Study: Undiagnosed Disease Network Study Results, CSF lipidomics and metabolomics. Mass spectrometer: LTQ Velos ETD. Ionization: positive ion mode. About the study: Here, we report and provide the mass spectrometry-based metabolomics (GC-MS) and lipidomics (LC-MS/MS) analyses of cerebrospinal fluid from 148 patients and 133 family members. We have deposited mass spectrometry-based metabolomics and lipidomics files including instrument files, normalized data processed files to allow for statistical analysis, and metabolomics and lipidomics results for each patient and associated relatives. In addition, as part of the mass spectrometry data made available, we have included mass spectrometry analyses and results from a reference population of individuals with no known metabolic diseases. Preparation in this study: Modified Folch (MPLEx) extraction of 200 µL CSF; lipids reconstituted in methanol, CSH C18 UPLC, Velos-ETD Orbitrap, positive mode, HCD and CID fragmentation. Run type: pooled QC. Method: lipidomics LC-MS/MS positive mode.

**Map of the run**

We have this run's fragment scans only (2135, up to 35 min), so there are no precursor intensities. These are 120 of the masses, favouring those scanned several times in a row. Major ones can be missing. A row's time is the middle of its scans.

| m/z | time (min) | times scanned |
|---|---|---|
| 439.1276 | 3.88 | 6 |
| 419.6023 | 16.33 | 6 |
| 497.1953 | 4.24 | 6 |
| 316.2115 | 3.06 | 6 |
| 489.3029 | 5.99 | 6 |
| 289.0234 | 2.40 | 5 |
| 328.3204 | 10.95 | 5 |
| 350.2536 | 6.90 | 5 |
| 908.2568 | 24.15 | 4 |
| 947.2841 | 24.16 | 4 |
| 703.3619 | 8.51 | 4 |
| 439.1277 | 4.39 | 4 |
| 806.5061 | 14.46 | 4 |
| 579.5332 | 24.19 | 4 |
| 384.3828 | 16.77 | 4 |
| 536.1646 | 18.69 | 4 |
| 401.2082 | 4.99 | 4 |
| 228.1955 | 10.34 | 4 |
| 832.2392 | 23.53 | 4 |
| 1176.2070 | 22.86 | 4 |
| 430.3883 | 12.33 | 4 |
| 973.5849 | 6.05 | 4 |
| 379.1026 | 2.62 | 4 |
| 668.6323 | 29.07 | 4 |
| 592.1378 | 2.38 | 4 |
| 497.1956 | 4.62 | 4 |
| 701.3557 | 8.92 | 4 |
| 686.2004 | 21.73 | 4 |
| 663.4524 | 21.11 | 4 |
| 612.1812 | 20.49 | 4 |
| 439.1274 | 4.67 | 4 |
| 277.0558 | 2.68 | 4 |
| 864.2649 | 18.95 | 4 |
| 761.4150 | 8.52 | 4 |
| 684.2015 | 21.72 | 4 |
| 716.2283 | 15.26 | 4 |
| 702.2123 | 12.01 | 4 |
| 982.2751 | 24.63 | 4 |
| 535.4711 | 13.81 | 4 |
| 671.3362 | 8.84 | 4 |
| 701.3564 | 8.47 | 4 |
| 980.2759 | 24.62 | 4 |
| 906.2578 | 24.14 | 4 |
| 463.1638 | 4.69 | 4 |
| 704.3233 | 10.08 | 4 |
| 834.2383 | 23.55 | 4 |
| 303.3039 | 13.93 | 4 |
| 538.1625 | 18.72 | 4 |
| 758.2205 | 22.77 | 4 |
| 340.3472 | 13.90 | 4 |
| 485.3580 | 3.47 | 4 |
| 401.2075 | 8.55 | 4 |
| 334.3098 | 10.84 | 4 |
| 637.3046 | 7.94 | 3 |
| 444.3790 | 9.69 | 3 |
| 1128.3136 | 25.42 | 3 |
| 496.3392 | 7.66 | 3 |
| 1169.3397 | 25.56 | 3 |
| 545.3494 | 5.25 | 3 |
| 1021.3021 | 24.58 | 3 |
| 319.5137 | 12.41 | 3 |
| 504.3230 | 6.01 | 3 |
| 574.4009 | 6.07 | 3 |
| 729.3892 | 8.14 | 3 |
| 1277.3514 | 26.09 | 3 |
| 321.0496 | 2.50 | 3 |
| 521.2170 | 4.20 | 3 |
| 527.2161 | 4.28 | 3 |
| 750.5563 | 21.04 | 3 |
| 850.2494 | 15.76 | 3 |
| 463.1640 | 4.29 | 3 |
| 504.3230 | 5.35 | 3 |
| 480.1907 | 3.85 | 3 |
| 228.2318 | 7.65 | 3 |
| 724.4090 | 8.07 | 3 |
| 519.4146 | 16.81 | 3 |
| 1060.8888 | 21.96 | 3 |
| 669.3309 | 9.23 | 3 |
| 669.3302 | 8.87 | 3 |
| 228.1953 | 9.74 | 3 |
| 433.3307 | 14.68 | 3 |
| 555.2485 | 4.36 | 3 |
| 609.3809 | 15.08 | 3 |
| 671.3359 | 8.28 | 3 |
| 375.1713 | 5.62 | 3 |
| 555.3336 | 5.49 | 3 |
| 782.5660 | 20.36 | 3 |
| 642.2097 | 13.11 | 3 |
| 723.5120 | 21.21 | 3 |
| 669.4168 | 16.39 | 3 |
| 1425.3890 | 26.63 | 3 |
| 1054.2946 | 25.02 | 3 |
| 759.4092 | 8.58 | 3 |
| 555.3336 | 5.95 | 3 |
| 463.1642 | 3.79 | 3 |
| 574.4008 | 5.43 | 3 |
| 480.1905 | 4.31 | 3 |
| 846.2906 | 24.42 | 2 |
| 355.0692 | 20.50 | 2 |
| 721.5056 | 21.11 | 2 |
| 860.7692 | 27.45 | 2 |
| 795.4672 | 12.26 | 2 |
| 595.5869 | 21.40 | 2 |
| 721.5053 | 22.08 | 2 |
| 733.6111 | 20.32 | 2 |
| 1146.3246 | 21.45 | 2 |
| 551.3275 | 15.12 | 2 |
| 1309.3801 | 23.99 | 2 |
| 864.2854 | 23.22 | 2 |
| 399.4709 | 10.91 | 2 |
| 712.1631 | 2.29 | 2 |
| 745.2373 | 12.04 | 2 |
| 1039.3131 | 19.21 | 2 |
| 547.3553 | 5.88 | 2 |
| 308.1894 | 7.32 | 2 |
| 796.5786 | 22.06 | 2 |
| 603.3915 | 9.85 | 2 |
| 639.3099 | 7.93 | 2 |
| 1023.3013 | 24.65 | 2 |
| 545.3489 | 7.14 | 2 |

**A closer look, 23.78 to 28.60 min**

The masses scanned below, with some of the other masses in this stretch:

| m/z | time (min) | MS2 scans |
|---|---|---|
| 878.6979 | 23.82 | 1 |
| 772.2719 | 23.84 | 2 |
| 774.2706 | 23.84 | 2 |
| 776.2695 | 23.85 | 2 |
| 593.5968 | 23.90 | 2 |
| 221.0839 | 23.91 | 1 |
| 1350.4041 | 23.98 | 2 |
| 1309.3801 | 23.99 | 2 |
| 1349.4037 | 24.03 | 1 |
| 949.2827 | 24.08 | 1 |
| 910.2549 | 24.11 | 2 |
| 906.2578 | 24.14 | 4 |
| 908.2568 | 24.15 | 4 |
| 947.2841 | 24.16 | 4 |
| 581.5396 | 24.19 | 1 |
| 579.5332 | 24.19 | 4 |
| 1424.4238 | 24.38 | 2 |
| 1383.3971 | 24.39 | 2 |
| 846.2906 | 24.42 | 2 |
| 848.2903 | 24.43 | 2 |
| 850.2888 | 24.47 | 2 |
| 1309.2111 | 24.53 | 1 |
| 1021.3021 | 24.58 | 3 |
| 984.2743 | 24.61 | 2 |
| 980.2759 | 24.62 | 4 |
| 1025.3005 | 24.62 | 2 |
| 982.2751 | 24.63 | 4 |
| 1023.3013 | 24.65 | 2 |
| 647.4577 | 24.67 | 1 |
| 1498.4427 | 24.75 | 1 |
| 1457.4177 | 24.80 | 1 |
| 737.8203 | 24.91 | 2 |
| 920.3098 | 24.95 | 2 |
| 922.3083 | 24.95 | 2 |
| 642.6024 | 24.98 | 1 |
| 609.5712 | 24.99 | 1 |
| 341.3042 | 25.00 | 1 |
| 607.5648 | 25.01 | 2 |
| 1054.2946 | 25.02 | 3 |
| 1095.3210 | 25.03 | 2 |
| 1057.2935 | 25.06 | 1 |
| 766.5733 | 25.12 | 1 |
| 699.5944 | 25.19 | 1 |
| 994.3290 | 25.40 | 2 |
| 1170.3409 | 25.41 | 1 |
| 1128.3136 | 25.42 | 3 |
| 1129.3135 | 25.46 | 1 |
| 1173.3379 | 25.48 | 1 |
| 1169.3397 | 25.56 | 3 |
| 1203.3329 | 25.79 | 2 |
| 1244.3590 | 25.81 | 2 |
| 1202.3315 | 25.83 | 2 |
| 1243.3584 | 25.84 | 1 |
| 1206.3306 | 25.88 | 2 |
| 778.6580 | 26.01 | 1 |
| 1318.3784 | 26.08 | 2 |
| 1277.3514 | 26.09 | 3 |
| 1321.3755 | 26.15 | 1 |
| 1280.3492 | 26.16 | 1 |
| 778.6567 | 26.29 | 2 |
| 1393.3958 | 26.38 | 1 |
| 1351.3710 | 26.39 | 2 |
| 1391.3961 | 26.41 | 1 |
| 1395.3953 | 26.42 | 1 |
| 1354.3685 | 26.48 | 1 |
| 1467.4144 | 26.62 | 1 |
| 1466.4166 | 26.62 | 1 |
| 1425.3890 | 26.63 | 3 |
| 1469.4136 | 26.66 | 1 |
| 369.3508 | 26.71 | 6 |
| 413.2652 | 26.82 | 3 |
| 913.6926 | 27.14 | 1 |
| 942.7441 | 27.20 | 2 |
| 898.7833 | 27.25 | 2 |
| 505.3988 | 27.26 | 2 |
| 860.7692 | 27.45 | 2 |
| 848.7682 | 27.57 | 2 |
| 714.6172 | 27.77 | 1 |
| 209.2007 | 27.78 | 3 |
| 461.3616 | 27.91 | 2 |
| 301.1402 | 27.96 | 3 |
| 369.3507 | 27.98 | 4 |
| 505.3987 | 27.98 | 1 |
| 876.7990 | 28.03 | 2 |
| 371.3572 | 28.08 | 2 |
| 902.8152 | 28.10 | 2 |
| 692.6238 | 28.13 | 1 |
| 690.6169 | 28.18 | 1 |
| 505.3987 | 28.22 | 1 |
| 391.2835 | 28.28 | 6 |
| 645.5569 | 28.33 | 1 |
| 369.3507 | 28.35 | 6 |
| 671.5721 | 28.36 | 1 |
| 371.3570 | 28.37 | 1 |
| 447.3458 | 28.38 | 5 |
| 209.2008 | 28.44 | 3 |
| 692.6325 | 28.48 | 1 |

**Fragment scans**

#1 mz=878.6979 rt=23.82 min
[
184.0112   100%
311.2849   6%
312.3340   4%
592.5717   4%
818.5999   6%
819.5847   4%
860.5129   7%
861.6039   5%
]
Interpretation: Tentative composition C52H97NO7P+. This scan alone may not settle the call.

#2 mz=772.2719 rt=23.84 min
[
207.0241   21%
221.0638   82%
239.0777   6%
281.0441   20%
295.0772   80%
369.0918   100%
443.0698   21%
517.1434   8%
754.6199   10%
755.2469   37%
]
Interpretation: Likely siloxane background ion. This scan alone may not settle the call.

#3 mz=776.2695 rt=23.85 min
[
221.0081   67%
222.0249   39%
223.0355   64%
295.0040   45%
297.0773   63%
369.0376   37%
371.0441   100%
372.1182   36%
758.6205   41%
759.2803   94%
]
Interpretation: Likely siloxane background ion. This scan alone may not settle the call.

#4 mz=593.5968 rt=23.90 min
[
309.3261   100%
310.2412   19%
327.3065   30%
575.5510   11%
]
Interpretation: The ion is C38H77N2O2+.
Peak assignments: 309.3261: C20H41N2+
Ranked candidates for C38H76N2O2 [M+H]+: 0.07 CCCCCCCCCCCCCCCCCC(=O)NCCNC(=O)CCCCCCCCCCCCCCCCC; 0.03 octatriacontanediamide, NC(=O)CCCCCCCCCCCCCCCCCCCCCCCCCCCCCCCCCCCCC(N)=O; 0.90 none of these

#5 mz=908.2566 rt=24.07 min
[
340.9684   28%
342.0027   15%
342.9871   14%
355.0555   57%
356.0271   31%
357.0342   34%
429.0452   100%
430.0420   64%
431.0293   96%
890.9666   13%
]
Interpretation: Likely siloxane background ion. This scan alone may not settle the call.

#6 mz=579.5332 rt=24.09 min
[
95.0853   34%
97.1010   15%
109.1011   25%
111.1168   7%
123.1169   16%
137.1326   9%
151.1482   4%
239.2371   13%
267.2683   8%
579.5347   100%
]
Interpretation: The ion is C37H71O4+. Likely class: Glycerolipids.
Peak assignments: 95.0853: C7H11+; 97.1010: C7H13+; 109.1011: C8H13+; 111.1168: C8H15+; 123.1169: C9H15+; 137.1326: C10H17+; 151.1482: C11H19+; 239.2371: C16H31O+; 267.2683: C18H35O+; 579.5347: C37H71O4+ precursor

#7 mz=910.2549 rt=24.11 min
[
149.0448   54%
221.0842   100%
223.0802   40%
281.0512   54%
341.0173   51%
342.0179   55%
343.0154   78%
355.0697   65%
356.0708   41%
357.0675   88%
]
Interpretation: Fragments with one fitting formula: 149.0448 C5H9O5+. No formula scored well. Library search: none.

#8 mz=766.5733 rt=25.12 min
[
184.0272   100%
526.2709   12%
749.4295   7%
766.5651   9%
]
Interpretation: Tentative composition C44H81NO7P+.

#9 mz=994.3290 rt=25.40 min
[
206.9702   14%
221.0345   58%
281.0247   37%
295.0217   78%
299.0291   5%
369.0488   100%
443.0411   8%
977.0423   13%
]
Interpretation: Likely siloxane background ion. This scan alone may not settle the call.

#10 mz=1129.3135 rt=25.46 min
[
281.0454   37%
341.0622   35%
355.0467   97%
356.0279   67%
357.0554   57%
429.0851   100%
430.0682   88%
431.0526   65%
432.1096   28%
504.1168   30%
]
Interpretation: Likely siloxane background ion. This scan alone may not settle the call.

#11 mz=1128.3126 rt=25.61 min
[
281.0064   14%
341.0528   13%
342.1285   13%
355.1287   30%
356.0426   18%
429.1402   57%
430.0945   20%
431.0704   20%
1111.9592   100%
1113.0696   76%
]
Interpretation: Likely siloxane background ion. This scan alone may not settle the call.

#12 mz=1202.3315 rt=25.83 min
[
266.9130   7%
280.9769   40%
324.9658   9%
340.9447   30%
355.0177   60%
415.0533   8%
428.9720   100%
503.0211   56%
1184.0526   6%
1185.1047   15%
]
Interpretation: Likely siloxane background ion. This scan alone may not settle the call.

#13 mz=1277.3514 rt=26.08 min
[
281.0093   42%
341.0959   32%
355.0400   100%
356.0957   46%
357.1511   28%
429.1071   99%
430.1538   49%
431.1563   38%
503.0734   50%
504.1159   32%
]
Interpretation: Likely siloxane background ion. This scan alone may not settle the call.

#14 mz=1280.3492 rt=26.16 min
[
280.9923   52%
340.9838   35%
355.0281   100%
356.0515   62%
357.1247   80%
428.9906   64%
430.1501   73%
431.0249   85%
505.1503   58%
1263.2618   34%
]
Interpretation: Likely siloxane background ion. This scan alone may not settle the call.

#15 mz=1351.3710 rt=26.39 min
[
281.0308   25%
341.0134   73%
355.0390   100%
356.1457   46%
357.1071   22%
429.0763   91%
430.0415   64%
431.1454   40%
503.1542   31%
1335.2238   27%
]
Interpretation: Likely siloxane background ion. This scan alone may not settle the call.

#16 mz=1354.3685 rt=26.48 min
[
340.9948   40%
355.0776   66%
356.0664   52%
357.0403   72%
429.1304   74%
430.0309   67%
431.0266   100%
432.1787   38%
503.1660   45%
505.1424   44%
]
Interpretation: Likely siloxane background ion. This scan alone may not settle the call.

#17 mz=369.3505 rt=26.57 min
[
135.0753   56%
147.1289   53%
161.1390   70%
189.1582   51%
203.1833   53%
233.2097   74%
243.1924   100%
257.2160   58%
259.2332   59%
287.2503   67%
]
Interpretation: The ion is C27H45+. This scan alone may not settle the call. Some main peaks are unassigned, so the spectrum may be mixed.

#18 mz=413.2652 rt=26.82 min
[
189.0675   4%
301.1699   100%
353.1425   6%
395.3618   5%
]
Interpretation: Tentative composition C24H38NaO4+. This scan alone may not settle the call.

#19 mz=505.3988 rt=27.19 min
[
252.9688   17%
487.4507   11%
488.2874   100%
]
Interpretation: Tentative composition C30H53N2O4+. This scan alone may not settle the call. Some main peaks are unassigned, so the spectrum may be mixed.

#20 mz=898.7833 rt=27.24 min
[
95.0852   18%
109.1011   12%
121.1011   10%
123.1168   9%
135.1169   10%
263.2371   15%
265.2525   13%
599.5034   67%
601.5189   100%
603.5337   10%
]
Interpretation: triacylglycerol; TG 54:5; C57H100O6; [M+NH4]+. Sum composition; the individual chains are not resolved.
Peak assignments: 95.0852: C7H11+; 109.1011: C8H13+; 121.1011: C9H13+; 123.1168: C9H15+; 135.1169: C10H15+; 263.2371: C18H31O+; 265.2525: C18H33O+; 599.5034: C39H67O4+; 601.5189: C39H69O4+; 603.5337: C39H71O4+

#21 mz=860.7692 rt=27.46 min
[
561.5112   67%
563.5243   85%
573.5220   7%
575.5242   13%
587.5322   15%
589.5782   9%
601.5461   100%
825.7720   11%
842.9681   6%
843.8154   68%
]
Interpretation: The ion is C54H102NO6+. This scan alone may not settle the call.

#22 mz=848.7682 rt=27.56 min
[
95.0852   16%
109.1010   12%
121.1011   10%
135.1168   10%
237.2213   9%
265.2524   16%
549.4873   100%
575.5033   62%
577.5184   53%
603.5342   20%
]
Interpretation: Level 3: TG 50:2 | C53H98O6 | [M+NH4]+. Only the total of carbons and double bonds is known.
Peak assignments: 95.0852: C7H11+; 109.1010: C8H13+; 121.1011: C9H13+; 135.1168: C10H15+; 237.2213: C16H29O+; 265.2524: C18H33O+; 549.4873: C35H65O4+; 575.5033: C37H67O4+; 577.5184: C37H69O4+; 603.5342: C39H71O4+

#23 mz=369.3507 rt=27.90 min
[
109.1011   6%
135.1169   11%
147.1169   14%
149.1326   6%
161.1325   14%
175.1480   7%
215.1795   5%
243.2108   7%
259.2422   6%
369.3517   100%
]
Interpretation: The ion is C27H45+.
Peak assignments: 109.1011: C8H13+; 135.1169: C10H15+; 147.1169: C11H15+; 149.1326: C11H17+; 161.1325: C12H17+; 175.1480: C13H19+ (C14H26 lost); 215.1795: C16H23+ (C11H22 lost); 243.2108: C18H27+ (C9H18 lost); 259.2422: C19H31+ (C8H14 lost); 369.3517: C27H45+ precursor

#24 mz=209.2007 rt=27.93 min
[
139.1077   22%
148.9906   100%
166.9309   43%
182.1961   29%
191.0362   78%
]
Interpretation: The ion is C13H25N2+. This scan alone may not settle the call. Some main peaks are unassigned, so the spectrum may be mixed.

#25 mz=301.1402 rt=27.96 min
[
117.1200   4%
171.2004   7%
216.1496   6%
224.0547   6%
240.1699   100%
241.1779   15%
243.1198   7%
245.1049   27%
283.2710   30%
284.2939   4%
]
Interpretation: The ion is C16H22NaO4+. Another ion of the same compound would help confirm this.

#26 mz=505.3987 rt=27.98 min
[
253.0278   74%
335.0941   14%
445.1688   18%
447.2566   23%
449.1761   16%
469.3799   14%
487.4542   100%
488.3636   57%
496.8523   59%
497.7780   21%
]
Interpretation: Tentative composition C30H53N2O4+. This scan alone may not settle the call.

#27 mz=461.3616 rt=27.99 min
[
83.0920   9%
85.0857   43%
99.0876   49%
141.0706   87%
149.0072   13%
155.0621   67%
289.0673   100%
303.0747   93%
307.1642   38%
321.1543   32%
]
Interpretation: Tentative composition C29H49O4+. Another ion of the same compound would help confirm this. Some main peaks are unassigned, so the spectrum may be mixed.

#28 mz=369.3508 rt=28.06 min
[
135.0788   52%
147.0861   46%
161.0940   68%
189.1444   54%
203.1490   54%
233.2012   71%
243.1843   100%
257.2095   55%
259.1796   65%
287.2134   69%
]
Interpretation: The ion is C27H45+. This scan alone may not settle the call. Some main peaks are unassigned, so the spectrum may be mixed.

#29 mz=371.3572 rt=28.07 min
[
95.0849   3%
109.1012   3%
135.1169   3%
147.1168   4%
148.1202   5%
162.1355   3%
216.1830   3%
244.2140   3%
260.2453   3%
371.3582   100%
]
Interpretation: Fragments with one fitting formula: 147.1168 C11H15+, 135.1169 C10H15+, 109.1012 C8H13+. No formula scored well. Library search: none.

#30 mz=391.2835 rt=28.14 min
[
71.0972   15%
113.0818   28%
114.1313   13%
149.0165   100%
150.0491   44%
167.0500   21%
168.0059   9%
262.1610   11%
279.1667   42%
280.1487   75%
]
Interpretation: Tentative composition C24H39O4+. This scan alone may not settle the call. Some main peaks are unassigned, so the spectrum may be mixed.

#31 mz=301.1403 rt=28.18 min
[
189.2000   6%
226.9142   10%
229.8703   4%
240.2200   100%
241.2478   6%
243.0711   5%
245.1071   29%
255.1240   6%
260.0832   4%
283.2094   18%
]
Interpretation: The ion is C16H22NaO4+. Another ion of the same compound would help confirm this.

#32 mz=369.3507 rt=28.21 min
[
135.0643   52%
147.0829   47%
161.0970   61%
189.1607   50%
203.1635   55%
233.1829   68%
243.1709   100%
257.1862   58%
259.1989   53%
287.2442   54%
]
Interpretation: The ion is C27H45+. This scan alone may not settle the call. Some main peaks are unassigned, so the spectrum may be mixed.

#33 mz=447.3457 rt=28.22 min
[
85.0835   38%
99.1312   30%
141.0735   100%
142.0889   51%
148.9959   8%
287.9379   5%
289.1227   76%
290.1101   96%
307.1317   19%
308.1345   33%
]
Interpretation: Tentative composition C28H47O4+. This scan alone may not settle the call. Some main peaks are unassigned, so the spectrum may be mixed.

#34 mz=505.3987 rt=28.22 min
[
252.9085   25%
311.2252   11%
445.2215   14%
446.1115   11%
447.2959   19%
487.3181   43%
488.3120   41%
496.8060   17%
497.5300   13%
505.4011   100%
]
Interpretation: Tentative composition C30H53N2O4+. This scan alone may not settle the call. Some main peaks are unassigned, so the spectrum may be mixed.

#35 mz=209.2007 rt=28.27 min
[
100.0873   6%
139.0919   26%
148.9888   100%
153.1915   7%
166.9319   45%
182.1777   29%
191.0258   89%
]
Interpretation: The ion is C13H25N2+. This scan alone may not settle the call. Some main peaks are unassigned, so the spectrum may be mixed.

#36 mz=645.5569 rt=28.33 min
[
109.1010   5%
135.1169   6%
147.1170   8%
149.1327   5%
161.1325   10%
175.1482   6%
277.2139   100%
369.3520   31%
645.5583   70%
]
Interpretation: Tentatively the lipid CE 16:1 (C43H74O2, [M+Na]+).
Peak assignments: 109.1010: C8H13+; 135.1169: C10H15+; 147.1170: C11H15+; 149.1327: C11H17+; 161.1325: C12H17+; 175.1482: C13H19+; 277.2139: C16H30NaO2+; 369.3520: C27H45+; 645.5583: C43H74NaO2+ precursor

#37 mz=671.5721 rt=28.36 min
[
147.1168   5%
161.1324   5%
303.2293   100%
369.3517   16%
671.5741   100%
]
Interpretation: Tentative: CE 18:2 (C45H76O2, [M+Na]+). The chain is known only by its carbons and double bonds.
Peak assignments: 161.1324: C12H17+; 303.2293: C18H32NaO2+; 369.3517: C27H45+; 671.5741: C45H76NaO2+ precursor

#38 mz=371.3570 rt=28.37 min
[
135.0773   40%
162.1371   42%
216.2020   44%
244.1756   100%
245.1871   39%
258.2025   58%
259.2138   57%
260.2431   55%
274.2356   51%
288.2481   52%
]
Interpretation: Tentative composition C27H45+. What was isolated is the M+2 isotope of that ion.

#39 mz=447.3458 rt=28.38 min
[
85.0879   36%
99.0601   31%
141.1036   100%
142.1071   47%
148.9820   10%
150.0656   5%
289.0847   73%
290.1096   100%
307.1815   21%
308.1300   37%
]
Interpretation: Tentative composition C28H47O4+. This scan alone may not settle the call. Some main peaks are unassigned, so the spectrum may be mixed.

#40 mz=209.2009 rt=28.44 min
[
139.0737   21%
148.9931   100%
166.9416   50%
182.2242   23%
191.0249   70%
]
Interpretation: The ion is C13H25N2+. This scan alone may not settle the call. Some main peaks are unassigned, so the spectrum may be mixed.

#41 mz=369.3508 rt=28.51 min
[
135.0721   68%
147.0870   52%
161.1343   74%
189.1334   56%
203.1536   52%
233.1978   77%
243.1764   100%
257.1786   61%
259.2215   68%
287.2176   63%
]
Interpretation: Tentative composition C27H45+. This scan alone may not settle the call. Some main peaks are unassigned, so the spectrum may be mixed.

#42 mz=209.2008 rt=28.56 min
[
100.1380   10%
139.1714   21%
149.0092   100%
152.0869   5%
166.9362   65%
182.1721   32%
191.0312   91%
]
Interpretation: The ion is C13H25N2+. This scan alone may not settle the call. Some main peaks are unassigned, so the spectrum may be mixed.

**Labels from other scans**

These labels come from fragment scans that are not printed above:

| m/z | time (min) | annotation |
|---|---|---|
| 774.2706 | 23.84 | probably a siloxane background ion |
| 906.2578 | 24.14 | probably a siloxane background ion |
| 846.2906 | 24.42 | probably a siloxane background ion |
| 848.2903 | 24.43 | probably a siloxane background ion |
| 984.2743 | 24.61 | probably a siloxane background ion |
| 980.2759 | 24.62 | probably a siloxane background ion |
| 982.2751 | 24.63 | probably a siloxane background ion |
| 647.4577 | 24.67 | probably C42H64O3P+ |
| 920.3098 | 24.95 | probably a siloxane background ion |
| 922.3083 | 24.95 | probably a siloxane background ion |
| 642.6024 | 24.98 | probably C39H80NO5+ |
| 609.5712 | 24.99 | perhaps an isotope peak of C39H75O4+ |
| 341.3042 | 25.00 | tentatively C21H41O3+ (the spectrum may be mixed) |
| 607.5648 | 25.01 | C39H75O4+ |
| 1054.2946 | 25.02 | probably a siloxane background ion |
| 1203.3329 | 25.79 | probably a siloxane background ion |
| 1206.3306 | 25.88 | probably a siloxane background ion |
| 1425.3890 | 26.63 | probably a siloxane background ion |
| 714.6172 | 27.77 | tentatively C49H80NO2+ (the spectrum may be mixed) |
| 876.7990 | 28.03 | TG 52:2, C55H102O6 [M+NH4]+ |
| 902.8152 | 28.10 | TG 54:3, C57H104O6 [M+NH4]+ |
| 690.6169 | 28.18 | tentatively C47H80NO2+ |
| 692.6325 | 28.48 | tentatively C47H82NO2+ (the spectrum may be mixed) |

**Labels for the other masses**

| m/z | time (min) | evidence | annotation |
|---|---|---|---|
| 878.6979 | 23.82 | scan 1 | tentatively C52H97NO7P+ |
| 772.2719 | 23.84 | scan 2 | probably a siloxane background ion |
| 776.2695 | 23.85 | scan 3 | probably a siloxane background ion |
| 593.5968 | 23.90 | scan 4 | C38H77N2O2+ |
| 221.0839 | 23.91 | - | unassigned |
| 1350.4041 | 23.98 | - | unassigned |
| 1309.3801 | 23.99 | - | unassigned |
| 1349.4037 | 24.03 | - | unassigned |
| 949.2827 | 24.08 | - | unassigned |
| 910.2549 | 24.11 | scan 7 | unassigned |
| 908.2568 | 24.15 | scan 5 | probably a siloxane background ion |
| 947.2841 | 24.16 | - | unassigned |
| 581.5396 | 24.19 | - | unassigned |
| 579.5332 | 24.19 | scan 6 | C37H71O4+ |
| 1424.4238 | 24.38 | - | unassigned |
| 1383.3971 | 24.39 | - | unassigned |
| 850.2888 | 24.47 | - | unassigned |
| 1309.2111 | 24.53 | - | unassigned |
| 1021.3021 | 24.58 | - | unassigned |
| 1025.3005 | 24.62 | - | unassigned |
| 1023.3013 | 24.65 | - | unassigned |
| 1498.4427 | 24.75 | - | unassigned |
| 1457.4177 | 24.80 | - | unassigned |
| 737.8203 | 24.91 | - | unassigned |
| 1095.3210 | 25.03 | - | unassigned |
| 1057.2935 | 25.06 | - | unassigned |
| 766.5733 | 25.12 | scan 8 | tentatively C44H81NO7P+ |
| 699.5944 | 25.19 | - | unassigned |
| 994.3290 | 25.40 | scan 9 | probably a siloxane background ion |
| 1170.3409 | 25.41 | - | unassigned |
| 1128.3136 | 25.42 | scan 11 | probably a siloxane background ion |
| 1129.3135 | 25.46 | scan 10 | probably a siloxane background ion |
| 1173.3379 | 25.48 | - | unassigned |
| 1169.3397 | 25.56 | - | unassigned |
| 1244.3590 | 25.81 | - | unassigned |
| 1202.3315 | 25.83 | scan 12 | probably a siloxane background ion |
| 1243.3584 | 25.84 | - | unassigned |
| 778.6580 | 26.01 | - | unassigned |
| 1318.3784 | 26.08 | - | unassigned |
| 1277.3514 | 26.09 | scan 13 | probably a siloxane background ion |
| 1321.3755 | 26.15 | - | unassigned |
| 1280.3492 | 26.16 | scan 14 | probably a siloxane background ion |
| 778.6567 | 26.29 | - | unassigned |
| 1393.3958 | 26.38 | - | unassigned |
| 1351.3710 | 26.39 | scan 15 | probably a siloxane background ion |
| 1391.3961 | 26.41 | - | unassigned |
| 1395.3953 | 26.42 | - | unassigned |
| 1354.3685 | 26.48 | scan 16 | probably a siloxane background ion |
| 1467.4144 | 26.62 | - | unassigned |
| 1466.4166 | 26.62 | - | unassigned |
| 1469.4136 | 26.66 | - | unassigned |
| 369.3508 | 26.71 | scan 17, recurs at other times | probably C27H45+ (the spectrum may be mixed) (perhaps background, or a peak's tail) |
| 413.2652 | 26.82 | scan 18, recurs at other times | tentatively C24H38NaO4+ (perhaps background, or a peak's tail) |
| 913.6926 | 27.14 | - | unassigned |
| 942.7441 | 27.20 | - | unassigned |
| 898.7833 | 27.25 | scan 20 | TG 54:5, C57H100O6 [M+NH4]+ |
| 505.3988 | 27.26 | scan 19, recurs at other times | tentatively C30H53N2O4+ (the spectrum may be mixed) (perhaps background, or a peak's tail) |
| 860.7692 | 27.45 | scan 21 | probably C54H102NO6+ |
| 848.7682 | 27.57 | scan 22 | TG 50:2, C53H98O6 [M+NH4]+ |
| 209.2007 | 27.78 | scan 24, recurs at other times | probably C13H25N2+ (the spectrum may be mixed) (perhaps background, or a peak's tail) |
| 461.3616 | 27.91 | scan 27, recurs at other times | tentatively C29H49O4+ (the spectrum may be mixed) (perhaps background, or a peak's tail) |
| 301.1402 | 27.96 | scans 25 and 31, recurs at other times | probably C16H22NaO4+ (perhaps background, or a peak's tail) |
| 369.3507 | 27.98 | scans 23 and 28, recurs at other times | C27H45+ (perhaps background, or a peak's tail) |
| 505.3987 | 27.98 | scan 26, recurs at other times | tentatively C30H53N2O4+ (perhaps background, or a peak's tail) |
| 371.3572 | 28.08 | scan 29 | unassigned |
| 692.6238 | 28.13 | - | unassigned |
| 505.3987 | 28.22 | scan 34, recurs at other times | tentatively C30H53N2O4+ (the spectrum may be mixed) (perhaps background, or a peak's tail) |
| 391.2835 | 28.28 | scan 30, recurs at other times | tentatively C24H39O4+ (the spectrum may be mixed) (perhaps background, or a peak's tail) |
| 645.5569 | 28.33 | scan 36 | tentatively CE 16:1, C43H74O2 [M+Na]+ |
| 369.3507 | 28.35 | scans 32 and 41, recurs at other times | probably C27H45+ (the spectrum may be mixed) (perhaps background, or a peak's tail) |
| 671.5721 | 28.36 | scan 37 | tentatively CE 18:2 or an isomer, C45H76O2 [M+Na]+ |
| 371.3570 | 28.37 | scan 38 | perhaps an isotope peak of C27H45+ |
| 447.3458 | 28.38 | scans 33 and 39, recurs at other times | tentatively C28H47O4+ (the spectrum may be mixed) (perhaps background, or a peak's tail) |
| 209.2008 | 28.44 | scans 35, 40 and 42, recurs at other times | probably C13H25N2+ (the spectrum may be mixed) (perhaps background, or a peak's tail) |